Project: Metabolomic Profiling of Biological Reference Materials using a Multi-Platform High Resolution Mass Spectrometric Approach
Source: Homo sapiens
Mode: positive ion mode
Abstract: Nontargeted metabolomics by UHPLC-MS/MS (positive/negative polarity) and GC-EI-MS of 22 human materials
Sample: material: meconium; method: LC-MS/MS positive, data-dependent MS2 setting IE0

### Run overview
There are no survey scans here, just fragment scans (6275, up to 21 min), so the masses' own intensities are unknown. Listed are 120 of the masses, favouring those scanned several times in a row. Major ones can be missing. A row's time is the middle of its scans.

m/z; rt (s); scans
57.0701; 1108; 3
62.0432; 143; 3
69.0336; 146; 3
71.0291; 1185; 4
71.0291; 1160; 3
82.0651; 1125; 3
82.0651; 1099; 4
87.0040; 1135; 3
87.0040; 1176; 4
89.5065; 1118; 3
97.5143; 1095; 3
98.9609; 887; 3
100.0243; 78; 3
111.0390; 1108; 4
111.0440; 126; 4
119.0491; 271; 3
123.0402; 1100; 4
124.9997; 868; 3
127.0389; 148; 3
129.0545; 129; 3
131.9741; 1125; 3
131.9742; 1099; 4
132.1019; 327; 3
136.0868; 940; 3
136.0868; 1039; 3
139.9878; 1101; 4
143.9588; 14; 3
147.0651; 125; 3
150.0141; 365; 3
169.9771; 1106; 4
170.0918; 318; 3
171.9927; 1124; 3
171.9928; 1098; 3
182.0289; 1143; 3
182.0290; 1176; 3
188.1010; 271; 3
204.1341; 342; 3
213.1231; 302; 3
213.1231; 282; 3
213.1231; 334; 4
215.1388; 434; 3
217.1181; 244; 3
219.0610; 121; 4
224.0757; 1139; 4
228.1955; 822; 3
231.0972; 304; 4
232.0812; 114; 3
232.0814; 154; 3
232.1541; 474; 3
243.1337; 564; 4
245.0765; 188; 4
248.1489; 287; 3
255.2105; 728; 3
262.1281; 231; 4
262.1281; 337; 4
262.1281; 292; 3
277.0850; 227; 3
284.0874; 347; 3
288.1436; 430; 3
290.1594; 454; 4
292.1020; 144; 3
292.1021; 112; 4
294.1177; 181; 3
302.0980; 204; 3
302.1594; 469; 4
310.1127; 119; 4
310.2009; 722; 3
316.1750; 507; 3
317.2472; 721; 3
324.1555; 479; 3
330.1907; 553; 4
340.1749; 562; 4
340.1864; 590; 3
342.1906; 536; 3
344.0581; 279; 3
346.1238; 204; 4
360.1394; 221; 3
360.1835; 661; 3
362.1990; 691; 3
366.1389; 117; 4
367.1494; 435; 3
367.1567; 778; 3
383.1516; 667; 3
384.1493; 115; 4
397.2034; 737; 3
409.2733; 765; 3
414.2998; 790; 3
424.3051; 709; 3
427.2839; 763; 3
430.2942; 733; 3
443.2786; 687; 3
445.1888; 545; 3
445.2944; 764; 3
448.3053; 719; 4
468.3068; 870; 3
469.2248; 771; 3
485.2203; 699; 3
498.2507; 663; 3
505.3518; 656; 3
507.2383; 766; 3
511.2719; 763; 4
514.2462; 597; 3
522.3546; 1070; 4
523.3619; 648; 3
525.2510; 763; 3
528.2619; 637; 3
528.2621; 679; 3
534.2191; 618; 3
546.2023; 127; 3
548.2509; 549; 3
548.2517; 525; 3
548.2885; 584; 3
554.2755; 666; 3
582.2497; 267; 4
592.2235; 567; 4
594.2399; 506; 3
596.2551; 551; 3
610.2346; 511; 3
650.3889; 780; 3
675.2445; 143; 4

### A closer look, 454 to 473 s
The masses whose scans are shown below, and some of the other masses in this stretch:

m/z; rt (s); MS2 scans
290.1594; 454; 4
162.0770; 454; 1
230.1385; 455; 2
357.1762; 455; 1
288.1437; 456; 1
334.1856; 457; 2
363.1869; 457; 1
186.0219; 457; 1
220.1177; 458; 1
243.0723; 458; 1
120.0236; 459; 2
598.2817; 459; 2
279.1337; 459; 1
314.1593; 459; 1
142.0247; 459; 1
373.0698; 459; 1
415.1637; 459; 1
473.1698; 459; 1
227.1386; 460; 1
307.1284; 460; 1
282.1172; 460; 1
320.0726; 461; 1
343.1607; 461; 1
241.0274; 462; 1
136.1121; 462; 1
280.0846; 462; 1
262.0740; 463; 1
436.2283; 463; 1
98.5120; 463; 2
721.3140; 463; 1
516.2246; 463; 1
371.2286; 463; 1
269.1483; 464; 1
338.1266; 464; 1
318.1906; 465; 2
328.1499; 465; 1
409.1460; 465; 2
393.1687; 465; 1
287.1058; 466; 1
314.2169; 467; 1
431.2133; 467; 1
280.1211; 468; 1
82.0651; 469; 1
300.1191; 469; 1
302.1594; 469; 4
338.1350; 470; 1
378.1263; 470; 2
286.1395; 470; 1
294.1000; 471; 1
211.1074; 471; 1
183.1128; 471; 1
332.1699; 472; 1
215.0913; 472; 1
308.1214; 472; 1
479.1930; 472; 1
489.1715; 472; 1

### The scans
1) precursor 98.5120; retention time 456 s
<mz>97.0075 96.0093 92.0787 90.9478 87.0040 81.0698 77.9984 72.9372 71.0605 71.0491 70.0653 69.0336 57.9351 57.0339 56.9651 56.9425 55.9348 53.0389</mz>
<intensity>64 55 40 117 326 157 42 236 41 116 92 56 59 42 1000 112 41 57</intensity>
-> Formula: undetermined. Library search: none.

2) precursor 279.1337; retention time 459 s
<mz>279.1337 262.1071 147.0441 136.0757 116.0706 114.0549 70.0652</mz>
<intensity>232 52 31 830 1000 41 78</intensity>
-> tyrosyl-proline, C14H18N2O4, [M+H]+, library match (level 2). SMILES NC(Cc1ccc(O)cc1)C(=O)N1CCCC1C(=O)O.
Fragment ions:
m/z 279.1337 precursor
m/z 262.1071 C14H16NO4+
m/z 147.0441 C9H7O2+
m/z 136.0757 C8H10NO+ tyrosine immonium
m/z 116.0706 C5H10NO2+ (piece *N1CCCC1C(=O)O)
m/z 114.0549 C5H8NO2+ (piece *N1CCCC1C(=O)O)
m/z 70.0652 C4H8N+ pyrrolinium (proline/pyrrolidine immonium)

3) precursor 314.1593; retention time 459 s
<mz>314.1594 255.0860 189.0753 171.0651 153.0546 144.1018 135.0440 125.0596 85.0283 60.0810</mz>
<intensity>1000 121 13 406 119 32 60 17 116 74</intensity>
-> Tentatively the lipid CAR 8:3;O2 (C15H23NO6, [M+H]+). Confidence 0.55.
Fragment ions:
m/z 314.1594 precursor
m/z 255.0860 C12H15O6+
m/z 171.0651 C8H11O4+
m/z 153.0546 C8H9O3+
m/z 144.1018 C7H14NO2+
m/z 135.0440 C8H7O2+
m/z 125.0596 C7H9O2+
m/z 85.0283 C4H5O2+
m/z 60.0810 C3H10N+

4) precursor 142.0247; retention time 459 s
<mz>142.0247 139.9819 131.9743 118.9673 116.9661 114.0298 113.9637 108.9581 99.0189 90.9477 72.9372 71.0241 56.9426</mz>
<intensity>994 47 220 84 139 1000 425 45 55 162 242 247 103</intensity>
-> Reads as inorganic or metal-containing ion. Confidence 0.80.

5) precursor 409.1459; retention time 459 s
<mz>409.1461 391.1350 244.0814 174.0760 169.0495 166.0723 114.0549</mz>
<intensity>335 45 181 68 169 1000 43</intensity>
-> Formula candidates: C16H21N6O7+, score 0.61. The first would be C16H20N6O7 as [M+H]+. If C16H21N6O7+: assigned ions: 391.1350 C16H19N6O6+, 244.0814 C10H14NO6+, 174.0760 C7H12NO4+, 169.0495 C8H9O4+, 166.0723 C6H8N5O+, 114.0549 C5H8NO2+. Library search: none.

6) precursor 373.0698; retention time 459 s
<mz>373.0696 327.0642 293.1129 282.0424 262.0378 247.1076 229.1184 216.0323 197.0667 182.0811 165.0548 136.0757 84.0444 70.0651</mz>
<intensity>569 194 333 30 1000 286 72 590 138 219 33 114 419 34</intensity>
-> Tentative composition C14H17N2O8S+. Confidence 0.87.
Fragment ions:
m/z 373.0696 precursor
m/z 327.0642 C13H15N2O6S+
m/z 293.1129 C14H17N2O5+
m/z 262.0378 C9H12NO6S+
m/z 247.1076 C13H15N2O3+
m/z 216.0323 C8H10NO4S+
m/z 182.0811 C9H12NO3+
m/z 136.0757 C8H10NO+
m/z 84.0444 C4H6NO+

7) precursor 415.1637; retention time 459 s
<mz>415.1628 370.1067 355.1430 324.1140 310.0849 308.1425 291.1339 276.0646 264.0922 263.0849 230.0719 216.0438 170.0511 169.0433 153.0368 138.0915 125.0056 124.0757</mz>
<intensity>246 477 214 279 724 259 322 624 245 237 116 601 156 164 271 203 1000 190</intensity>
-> Mass differences fit C2H7N to 370.1067, C2H4O2 to 355.1430. Low-mass fragments fit 138.0915 C8H12NO+, 124.0757 C7H10NO+. Formula candidates: C17H27N4O6S+, score 0.21. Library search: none.

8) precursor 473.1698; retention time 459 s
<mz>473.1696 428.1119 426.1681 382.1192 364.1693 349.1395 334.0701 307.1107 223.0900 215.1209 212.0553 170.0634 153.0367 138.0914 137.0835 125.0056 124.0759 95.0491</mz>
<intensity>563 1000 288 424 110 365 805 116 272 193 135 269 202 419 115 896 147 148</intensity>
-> Mass differences fit C2H7N to 428.1119. Low-mass fragments fit 138.0914 C8H12NO+, 124.0759 C7H10NO+, 95.0491 C6H7O+. Formula candidates: C19H29N4O8S+, score 0.13. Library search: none.

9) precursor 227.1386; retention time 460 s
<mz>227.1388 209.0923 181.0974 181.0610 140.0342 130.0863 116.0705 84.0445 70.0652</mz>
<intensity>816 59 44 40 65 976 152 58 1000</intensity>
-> C11H19N2O3+; most likely C11H18N2O3 as [M+H]+. No structure assigned. Confidence 0.98.
Fragment ions:
m/z 227.1388 precursor
m/z 181.0974 C9H13N2O2+
m/z 140.0342 C6H6NO3+
m/z 130.0863 C6H12NO2+
m/z 116.0705 C5H10NO2+
m/z 84.0445 C4H6NO+
m/z 70.0652 C4H8N+

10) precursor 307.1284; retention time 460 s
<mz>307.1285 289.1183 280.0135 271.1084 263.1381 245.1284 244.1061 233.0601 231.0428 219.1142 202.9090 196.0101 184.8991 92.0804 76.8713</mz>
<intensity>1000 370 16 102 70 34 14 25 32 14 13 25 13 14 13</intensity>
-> Composition C15H19N2O5+; not identified further. Confidence 0.96.
Fragment ions:
m/z 307.1285 precursor
m/z 289.1183 C15H17N2O4+
m/z 271.1084 C15H15N2O3+
m/z 263.1381 C14H19N2O3+
m/z 245.1284 C14H17N2O2+

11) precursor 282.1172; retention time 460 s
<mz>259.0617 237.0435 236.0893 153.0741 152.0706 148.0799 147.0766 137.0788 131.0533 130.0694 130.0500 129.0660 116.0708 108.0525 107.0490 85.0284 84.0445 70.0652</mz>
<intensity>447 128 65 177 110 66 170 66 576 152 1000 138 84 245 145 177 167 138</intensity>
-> Mass differences fit C5H7NO3 to 153.0741. Low-mass fragments fit 152.0706 C8H10NO2+, 147.0766 C5H11N2O3+, 130.0500 C5H8NO3+, 129.0660 C5H9N2O2+, 116.0708 C5H10NO2+, 107.0490 C7H7O+, 85.0284 C4H5O2+, 84.0445 C4H6NO+, 70.0652 C4H8N+. Formula: undetermined. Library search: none.

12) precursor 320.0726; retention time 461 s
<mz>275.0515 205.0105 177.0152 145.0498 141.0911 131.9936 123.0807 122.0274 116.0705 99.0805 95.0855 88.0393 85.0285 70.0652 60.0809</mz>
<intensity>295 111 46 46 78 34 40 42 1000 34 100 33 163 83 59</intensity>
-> C11H18N3O4S2+; most likely C11H17N3O4S2 as [M+H]+. No structure assigned. Confidence 0.74. Likely class: Carboxylic acids and derivatives.
Ranked candidates for C11H17N3O4S2 [M+H]+:
NC1CSSCC(C(=O)N2CCCC2C(=O)O)NC1=O (in silico): 0.13
something else: 0.87
Fragment ions:
m/z 275.0515 C10H15N2O3S2+
m/z 205.0105 C6H9N2O2S2+
m/z 177.0152 C5H9N2OS2+
m/z 145.0498 C6H9O4+
m/z 141.0911 C8H13O2+
m/z 122.0274 C3H8NO2S+
m/z 116.0705 C5H10NO2+
m/z 95.0855 C7H11+
m/z 85.0285 C4H5O2+
m/z 70.0652 C4H8N+
m/z 60.0809 C3H10N+

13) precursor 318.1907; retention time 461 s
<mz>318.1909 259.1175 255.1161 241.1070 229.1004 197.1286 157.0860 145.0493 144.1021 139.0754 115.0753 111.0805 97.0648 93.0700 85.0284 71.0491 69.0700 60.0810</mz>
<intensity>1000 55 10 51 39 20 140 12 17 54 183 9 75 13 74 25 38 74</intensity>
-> acylcarnitine; CAR 8:1;O2; C15H27NO6; [M+H]+.
Fragment ions:
m/z 318.1909 precursor
m/z 259.1175 C12H19O6+
m/z 241.1070 C12H17O5+
m/z 157.0860 C8H13O3+
m/z 145.0493 C6H9O4+
m/z 144.1021 C7H14NO2+
m/z 139.0754 C8H11O2+
m/z 115.0753 C6H11O2+
m/z 111.0805 C7H11O+
m/z 97.0648 C6H9O+
m/z 93.0700 C7H9+
m/z 85.0284 C4H5O2+
m/z 71.0491 C4H7O+
m/z 69.0700 C5H9+
m/z 60.0810 C3H10N+

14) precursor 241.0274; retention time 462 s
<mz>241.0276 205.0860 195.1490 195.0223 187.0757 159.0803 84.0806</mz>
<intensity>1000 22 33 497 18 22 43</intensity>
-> Mass differences fit CH2O2 to 195.0223. Formula candidates: C9H9N2O4S+, score 0.29. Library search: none.

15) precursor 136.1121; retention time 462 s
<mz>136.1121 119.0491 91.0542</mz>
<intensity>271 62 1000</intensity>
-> Composition C9H14N+; not identified further. Confidence 1.00.
Fragment ions:
m/z 136.1121 precursor
m/z 91.0542 C7H7+

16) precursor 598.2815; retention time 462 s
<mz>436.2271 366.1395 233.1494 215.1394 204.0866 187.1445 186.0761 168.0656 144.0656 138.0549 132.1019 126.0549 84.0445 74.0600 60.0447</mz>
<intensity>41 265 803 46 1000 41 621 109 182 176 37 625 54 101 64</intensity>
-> C24H44N3O14+; most likely C24H43N3O14 as [M+H]+. No structure assigned. Confidence 1.00.
Ranked candidates for C24H43N3O14 [M+H]+:
CCC(C)C(NC(=O)C(N)C(C)OC1OC(CO)C(O)C(OC2OC(CO)C(O)C(O)C2O)C1NC(C)=O)C(=O)O (in silico): 0.08
CC(=O)NC1C(OC(C)C(N)C(=O)NC(CC(C)C)C(=O)O)OC(CO)C(O)C1OC1OC(CO)C(O)C(O)C1O (in silico): 0.04
something else: 0.88
Fragment ions:
m/z 436.2271 C18H34N3O9+
m/z 366.1395 C14H24NO10+
m/z 233.1494 C10H21N2O4+
m/z 215.1394 C10H19N2O3+
m/z 204.0866 C8H14NO5+
m/z 187.1445 C9H19N2O2+
m/z 186.0761 C8H12NO4+
m/z 168.0656 C8H10NO3+
m/z 144.0656 C6H10NO3+
m/z 138.0549 C7H8NO2+
m/z 126.0549 C6H8NO2+
m/z 84.0445 C4H6NO+
m/z 74.0600 C3H8NO+
m/z 60.0447 C2H6NO+

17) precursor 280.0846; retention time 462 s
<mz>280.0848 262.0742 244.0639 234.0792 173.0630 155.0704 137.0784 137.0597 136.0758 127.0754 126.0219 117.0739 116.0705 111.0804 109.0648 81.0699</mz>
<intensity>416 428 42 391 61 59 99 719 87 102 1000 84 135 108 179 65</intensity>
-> C10H18NO6S+; most likely C10H17NO6S as [M+H]+. No structure assigned. Confidence 0.82.
Fragment ions:
m/z 280.0848 precursor
m/z 262.0742 C10H16NO5S+
m/z 244.0639 C10H14NO4S+
m/z 234.0792 C9H16NO4S+
m/z 173.0630 C8H13O2S+
m/z 155.0704 C8H11O3+
m/z 137.0597 C8H9O2+
m/z 136.0758 C8H10NO+
m/z 127.0754 C7H11O2+
m/z 126.0219 C2H8NO3S+
m/z 117.0739 C6H13S+
m/z 116.0705 C5H10NO2+
m/z 111.0804 C7H11O+
m/z 109.0648 C7H9O+
m/z 81.0699 C6H9+

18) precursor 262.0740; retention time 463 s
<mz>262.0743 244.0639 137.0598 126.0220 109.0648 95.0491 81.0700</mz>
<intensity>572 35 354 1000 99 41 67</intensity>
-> Appears at about the same time as scan 17, and together they fit one molecule, C10H17NO6S, as [M+H]+ there and [M+H-H2O]+ here. That would make the ion C10H16NO5S+.
Fragment ions:
m/z 262.0743 precursor
m/z 137.0598 C8H9O2+
m/z 126.0220 C2H8NO3S+
m/z 109.0648 C7H9O+
m/z 95.0491 C6H7O+
m/z 81.0700 C6H9+

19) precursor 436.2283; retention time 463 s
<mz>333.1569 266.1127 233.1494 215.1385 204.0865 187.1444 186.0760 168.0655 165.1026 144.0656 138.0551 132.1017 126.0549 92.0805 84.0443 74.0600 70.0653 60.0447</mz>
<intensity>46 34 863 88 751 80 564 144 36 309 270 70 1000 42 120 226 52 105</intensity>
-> C18H34N3O9+; most likely C18H33N3O9 as [M+H]+. No structure assigned. Confidence 0.99.
Ranked candidates for C18H33N3O9 [M+H]+:
CC(=O)NC1C(OC(C)C(N)C(=O)NC(CC(C)C)C(=O)O)OC(CO)C(O)C1O (in silico): 0.10
CCC(C)C(NC(=O)C(N)C(C)OC1OC(CO)C(O)C(O)C1NC(C)=O)C(=O)O (in silico): 0.06
something else: 0.84
Fragment ions:
m/z 233.1494 C10H21N2O4+
m/z 215.1385 C10H19N2O3+
m/z 204.0865 C8H14NO5+
m/z 187.1444 C9H19N2O2+
m/z 186.0760 C8H12NO4+
m/z 168.0655 C8H10NO3+
m/z 144.0656 C6H10NO3+
m/z 138.0551 C7H8NO2+
m/z 132.1017 C6H14NO2+
m/z 126.0549 C6H8NO2+
m/z 84.0443 C4H6NO+
m/z 74.0600 C3H8NO+
m/z 70.0653 C4H8N+
m/z 60.0447 C2H6NO+

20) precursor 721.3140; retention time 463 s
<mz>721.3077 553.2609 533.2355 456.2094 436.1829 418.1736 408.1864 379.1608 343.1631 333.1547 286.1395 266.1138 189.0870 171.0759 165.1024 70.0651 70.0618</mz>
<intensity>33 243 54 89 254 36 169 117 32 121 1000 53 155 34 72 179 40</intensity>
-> C31H45N8O12+; most likely C31H44N8O12 as [M+H]+. No structure assigned. Confidence 0.76.
Ranked candidates for C31H44N8O12 [M+H]+:
O=C(O)CNC(=O)C1CC(O)CN1C(=O)C1CCCN1C(=O)CNC(=O)C1CC(O)CN1C(=O)C1CCCN1C(=O)CNC(=O)C1CCC(=O)N1 (in silico): 0.10
something else: 0.90
Fragment ions:
m/z 721.3077 precursor
m/z 553.2609 C24H37N6O9+
m/z 456.2094 C19H30N5O8+
m/z 286.1395 C12H20N3O5+
m/z 189.0870 C7H13N2O4+
m/z 165.1024 C9H13N2O+
m/z 70.0651 C4H8N+

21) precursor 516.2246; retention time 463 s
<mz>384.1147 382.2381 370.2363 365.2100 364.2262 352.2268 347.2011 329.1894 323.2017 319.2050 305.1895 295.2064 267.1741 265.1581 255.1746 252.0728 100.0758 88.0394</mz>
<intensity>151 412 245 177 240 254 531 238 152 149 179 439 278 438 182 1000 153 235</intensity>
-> Low-mass fragments fit 100.0758 C5H10NO+, 88.0394 C3H6NO2+. Formula: undetermined. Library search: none.

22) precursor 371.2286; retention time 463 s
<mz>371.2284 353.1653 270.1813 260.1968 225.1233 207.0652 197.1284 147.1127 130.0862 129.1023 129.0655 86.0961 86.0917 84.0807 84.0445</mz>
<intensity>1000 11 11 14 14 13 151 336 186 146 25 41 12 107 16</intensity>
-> Level 3: related to the [M+H]+ ion of PyroGlu-Pro-Lys, NCCCCC(NC(=O)C1CCCN1C(=O)C1CCC(=O)N1)C(=O)O, with +CH4 (+16.0313 Da). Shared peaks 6, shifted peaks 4. Ion C17H31N4O5+, neutral C17H30N4O5. The link is tentative.
Fragment ions:
m/z 371.2284 precursor
m/z 260.1968 C12H26N3O3+
m/z 225.1233 C11H17N2O3+
m/z 197.1284 C10H17N2O2+
m/z 147.1127 C6H15N2O2+
m/z 130.0862 C6H12NO2+
m/z 129.1023 C6H13N2O+
m/z 86.0961 C5H12N+
m/z 84.0807 C5H10N+
m/z 84.0445 C4H6NO+

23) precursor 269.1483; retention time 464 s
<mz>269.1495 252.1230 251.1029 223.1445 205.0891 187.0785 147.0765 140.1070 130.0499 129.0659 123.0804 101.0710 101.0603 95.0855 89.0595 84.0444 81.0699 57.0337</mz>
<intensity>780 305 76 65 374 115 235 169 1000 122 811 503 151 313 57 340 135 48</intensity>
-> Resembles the [M+H]+ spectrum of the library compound (CCCCC=CC(=O)NC(CCC(N)=O)C(=O)O, m/z 257.1496); the precursor differs by +C. 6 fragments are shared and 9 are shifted. Formula C13H20N2O4, [M+H]+. The formula is firmer than the structure.
Fragment ions:
m/z 269.1495 precursor
m/z 252.1230 C13H18NO4+
m/z 223.1445 C12H19N2O2+
m/z 147.0765 C5H11N2O3+
m/z 140.1070 C8H14NO+
m/z 130.0499 C5H8NO3+
m/z 129.0659 C5H9N2O2+
m/z 123.0804 C8H11O+
m/z 101.0710 C4H9N2O+
m/z 95.0855 C7H11+
m/z 84.0444 C4H6NO+
m/z 81.0699 C6H9+

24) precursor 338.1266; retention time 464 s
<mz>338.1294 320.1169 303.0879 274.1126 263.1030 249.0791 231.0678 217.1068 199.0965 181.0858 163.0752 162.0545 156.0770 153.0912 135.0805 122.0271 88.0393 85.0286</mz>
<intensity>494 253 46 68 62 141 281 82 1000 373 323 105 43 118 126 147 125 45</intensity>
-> Formula C13H23NO7S ([M+H]+), rings plus double bonds: 3. No structure assigned.
Fragment ions:
m/z 338.1294 precursor
m/z 320.1169 C13H22NO6S+
m/z 249.0791 C10H17O5S+
m/z 231.0678 C10H15O4S+
m/z 217.1068 C10H17O5+
m/z 199.0965 C10H15O4+
m/z 181.0858 C10H13O3+
m/z 163.0752 C10H11O2+
m/z 162.0545 C9H8NO2+
m/z 153.0912 C9H13O2+
m/z 135.0805 C9H11O+
m/z 122.0271 C3H8NO2S+
m/z 88.0393 C3H6NO2+
m/z 85.0286 C4H5O2+

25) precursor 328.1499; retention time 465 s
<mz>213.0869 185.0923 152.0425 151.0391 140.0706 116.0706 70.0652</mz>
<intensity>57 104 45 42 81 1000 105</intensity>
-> C14H22N3O6+; most likely C14H21N3O6 as [M+H]+. No structure assigned. Confidence 0.91.
Ranked candidates:
CC(O)C(NC(=O)C1CCC(=O)N1)C(=O)N1CCCC1C(=O)O as [M+H]+ (in silico): 0.16
Glu-Thr-Pro, CC(O)C(NC(=O)C(N)CCC(=O)O)C(=O)N1CCCC1C(=O)O as [M+H-H2O]+: 0.05
something else: 0.79
Fragment ions:
m/z 213.0869 C9H13N2O4+
m/z 185.0923 C8H13N2O3+
m/z 151.0391 C8H7O3+
m/z 140.0706 C7H10NO2+
m/z 116.0706 C5H10NO2+
m/z 70.0652 C4H8N+

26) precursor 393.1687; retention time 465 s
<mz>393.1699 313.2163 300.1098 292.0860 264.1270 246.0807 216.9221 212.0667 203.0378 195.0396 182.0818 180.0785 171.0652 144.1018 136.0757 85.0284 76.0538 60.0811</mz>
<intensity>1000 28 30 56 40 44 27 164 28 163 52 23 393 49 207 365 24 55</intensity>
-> C16H29N2O7S+; most likely C16H28N2O7S as [M+H]+. No structure assigned. A better scan would help confirm this. Confidence 0.78.
Ranked candidates for C16H28N2O7S [M+H]+:
CC(=O)NC(CSC(C)CC(=O)OC(CC(=O)[O-])C[N+](C)(C)C)C(=O)O (in silico): 0.11
CC(=O)NC(CSCC(C)C(=O)OC(CC(=O)[O-])C[N+](C)(C)C)C(=O)O (in silico): 0.03
something else: 0.86
Fragment ions:
m/z 393.1699 precursor
m/z 300.1098 C10H22NO7S+
m/z 292.0860 C11H18NO6S+
m/z 264.1270 C11H22NO4S+
m/z 203.0378 C8H11O4S+
m/z 195.0396 C8H7N2O4+
m/z 182.0818 C9H12NO3+
m/z 171.0652 C8H11O4+
m/z 144.1018 C7H14NO2+
m/z 136.0757 C8H10NO+
m/z 85.0284 C4H5O2+
m/z 60.0811 C3H10N+

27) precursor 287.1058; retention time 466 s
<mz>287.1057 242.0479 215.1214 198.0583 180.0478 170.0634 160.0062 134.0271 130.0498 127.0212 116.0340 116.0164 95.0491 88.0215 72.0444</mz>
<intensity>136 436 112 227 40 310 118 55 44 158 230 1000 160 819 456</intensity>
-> C12H19N2O4S+; most likely C12H18N2O4S as [M+H]+. No structure assigned. Confidence 0.83.
Ranked candidates for C12H18N2O4S [M+H]+:
CN(C)Cc1ccc(CSCCNC(=O)C(=O)O)o1 (in silico): 0.22
something else: 0.78
Fragment ions:
m/z 287.1057 precursor
m/z 242.0479 C10H12NO4S+
m/z 215.1214 C10H19N2OS+
m/z 198.0583 C9H12NO2S+
m/z 170.0634 C8H12NOS+
m/z 160.0062 C5H6NO3S+
m/z 134.0271 C4H8NO2S+
m/z 130.0498 C5H8NO3+
m/z 127.0212 C6H7OS+
m/z 116.0340 C4H6NO3+
m/z 116.0164 C4H6NOS+
m/z 95.0491 C6H7O+
m/z 88.0215 C3H6NS+
m/z 72.0444 C3H6NO+

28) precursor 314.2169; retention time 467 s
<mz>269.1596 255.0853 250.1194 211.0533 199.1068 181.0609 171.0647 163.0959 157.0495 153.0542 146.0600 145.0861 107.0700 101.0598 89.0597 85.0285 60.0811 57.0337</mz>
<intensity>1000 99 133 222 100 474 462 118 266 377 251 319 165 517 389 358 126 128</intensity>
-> Tentative composition C13H32NO7+. The call may need more than this one scan. Confidence 0.71.
Fragment ions:
m/z 269.1596 C11H25O7+
m/z 171.0647 C8H11O4+
m/z 163.0959 C7H15O4+
m/z 157.0495 C7H9O4+
m/z 153.0542 C8H9O3+
m/z 145.0861 C7H13O3+
m/z 107.0700 C4H11O3+
m/z 101.0598 C5H9O2+
m/z 89.0597 C4H9O2+
m/z 85.0285 C4H5O2+
m/z 57.0337 C3H5O+

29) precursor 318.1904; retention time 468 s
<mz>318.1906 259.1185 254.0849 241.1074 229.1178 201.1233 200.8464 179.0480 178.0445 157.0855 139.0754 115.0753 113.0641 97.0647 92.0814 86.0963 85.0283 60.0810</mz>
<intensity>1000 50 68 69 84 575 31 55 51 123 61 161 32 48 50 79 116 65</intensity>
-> Composition C15H28NO6+; not identified further. A better scan would help confirm this.

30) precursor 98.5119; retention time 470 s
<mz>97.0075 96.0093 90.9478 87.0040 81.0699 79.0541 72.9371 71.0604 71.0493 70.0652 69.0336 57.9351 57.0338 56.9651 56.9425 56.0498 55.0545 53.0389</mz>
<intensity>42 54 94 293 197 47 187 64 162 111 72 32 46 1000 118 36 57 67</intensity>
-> Formula: undetermined. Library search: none.

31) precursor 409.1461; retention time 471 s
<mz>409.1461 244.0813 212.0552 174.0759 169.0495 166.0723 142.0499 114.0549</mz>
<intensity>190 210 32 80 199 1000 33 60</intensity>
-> Formula candidates: C16H21N6O7+, score 0.65. The first would be C16H20N6O7 as [M+H]+. If C16H21N6O7+: fragment formulas: 244.0813 C10H14NO6+, 174.0759 C7H12NO4+, 169.0495 C8H9O4+, 166.0723 C6H8N5O+, 114.0549 C5H8NO2+. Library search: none.

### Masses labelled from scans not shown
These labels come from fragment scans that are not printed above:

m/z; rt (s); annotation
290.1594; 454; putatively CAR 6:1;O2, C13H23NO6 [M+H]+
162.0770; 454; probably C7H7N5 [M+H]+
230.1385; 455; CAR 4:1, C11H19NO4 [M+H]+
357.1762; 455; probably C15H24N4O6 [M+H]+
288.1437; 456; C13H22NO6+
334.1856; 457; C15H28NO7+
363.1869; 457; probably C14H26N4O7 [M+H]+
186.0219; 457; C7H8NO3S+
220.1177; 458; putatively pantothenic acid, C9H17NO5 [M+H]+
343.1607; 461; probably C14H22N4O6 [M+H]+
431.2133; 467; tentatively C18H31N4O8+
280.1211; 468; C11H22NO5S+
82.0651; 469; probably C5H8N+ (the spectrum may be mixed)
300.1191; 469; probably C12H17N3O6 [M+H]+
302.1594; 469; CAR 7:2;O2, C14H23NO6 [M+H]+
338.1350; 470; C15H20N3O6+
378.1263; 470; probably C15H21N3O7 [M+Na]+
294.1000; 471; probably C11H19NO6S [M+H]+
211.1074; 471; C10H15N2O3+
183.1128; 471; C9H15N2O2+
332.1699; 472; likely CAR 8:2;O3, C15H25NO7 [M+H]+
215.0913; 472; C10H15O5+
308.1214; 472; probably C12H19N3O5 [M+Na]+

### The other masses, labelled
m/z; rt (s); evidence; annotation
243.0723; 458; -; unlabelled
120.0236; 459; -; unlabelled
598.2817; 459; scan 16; probably C24H43N3O14 [M+H]+
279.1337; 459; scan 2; putatively tyrosyl-proline, C14H18N2O4 [M+H]+
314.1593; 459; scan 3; tentatively CAR 8:3;O2, C15H23NO6 [M+H]+
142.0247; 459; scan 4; probably an inorganic or metal-containing ion
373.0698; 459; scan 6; tentatively C14H17N2O8S+
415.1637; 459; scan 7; unlabelled
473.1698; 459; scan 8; unlabelled
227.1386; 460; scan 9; probably C11H18N2O3 [M+H]+
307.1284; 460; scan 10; C15H19N2O5+
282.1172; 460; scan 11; unlabelled
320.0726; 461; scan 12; probably C11H17N3O4S2 [M+H]+
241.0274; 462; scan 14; unlabelled
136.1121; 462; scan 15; C9H14N+
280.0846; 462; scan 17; probably C10H17NO6S [M+H]+
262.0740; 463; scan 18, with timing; probably [M+H-H2O]+ of the molecule that gives 280.0846 (C10H17NO6S)
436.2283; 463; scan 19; probably C18H33N3O9 [M+H]+
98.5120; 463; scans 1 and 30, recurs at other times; unlabelled (perhaps background, or a peak's tail)
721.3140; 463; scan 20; probably C31H44N8O12 [M+H]+
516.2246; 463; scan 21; unlabelled
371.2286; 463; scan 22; probably C17H30N4O5 [M+H]+
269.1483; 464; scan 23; probably C13H20N2O4 [M+H]+
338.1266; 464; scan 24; probably C13H23NO7S [M+H]+
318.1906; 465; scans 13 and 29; CAR 8:1;O2, C15H27NO6 [M+H]+
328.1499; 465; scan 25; probably C14H21N3O6 [M+H]+
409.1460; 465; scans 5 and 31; unlabelled
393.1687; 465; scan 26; probably C16H28N2O7S [M+H]+
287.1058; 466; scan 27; probably C12H18N2O4S [M+H]+
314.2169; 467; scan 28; tentatively C13H32NO7+
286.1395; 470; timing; probably [M+H]+ of the molecule that gives 308.1214 (C12H19N3O5)
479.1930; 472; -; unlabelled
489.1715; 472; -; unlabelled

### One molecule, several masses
- At 462 s, 2 masses probably come from one molecule, C10H17NO6S: 280.0846 [M+H]+ and 262.0740 [M+H-H2O]+.
- At 472 s, 2 masses probably come from one molecule, C12H19N3O5: 308.1214 [M+Na]+ and 286.1395 [M+H]+.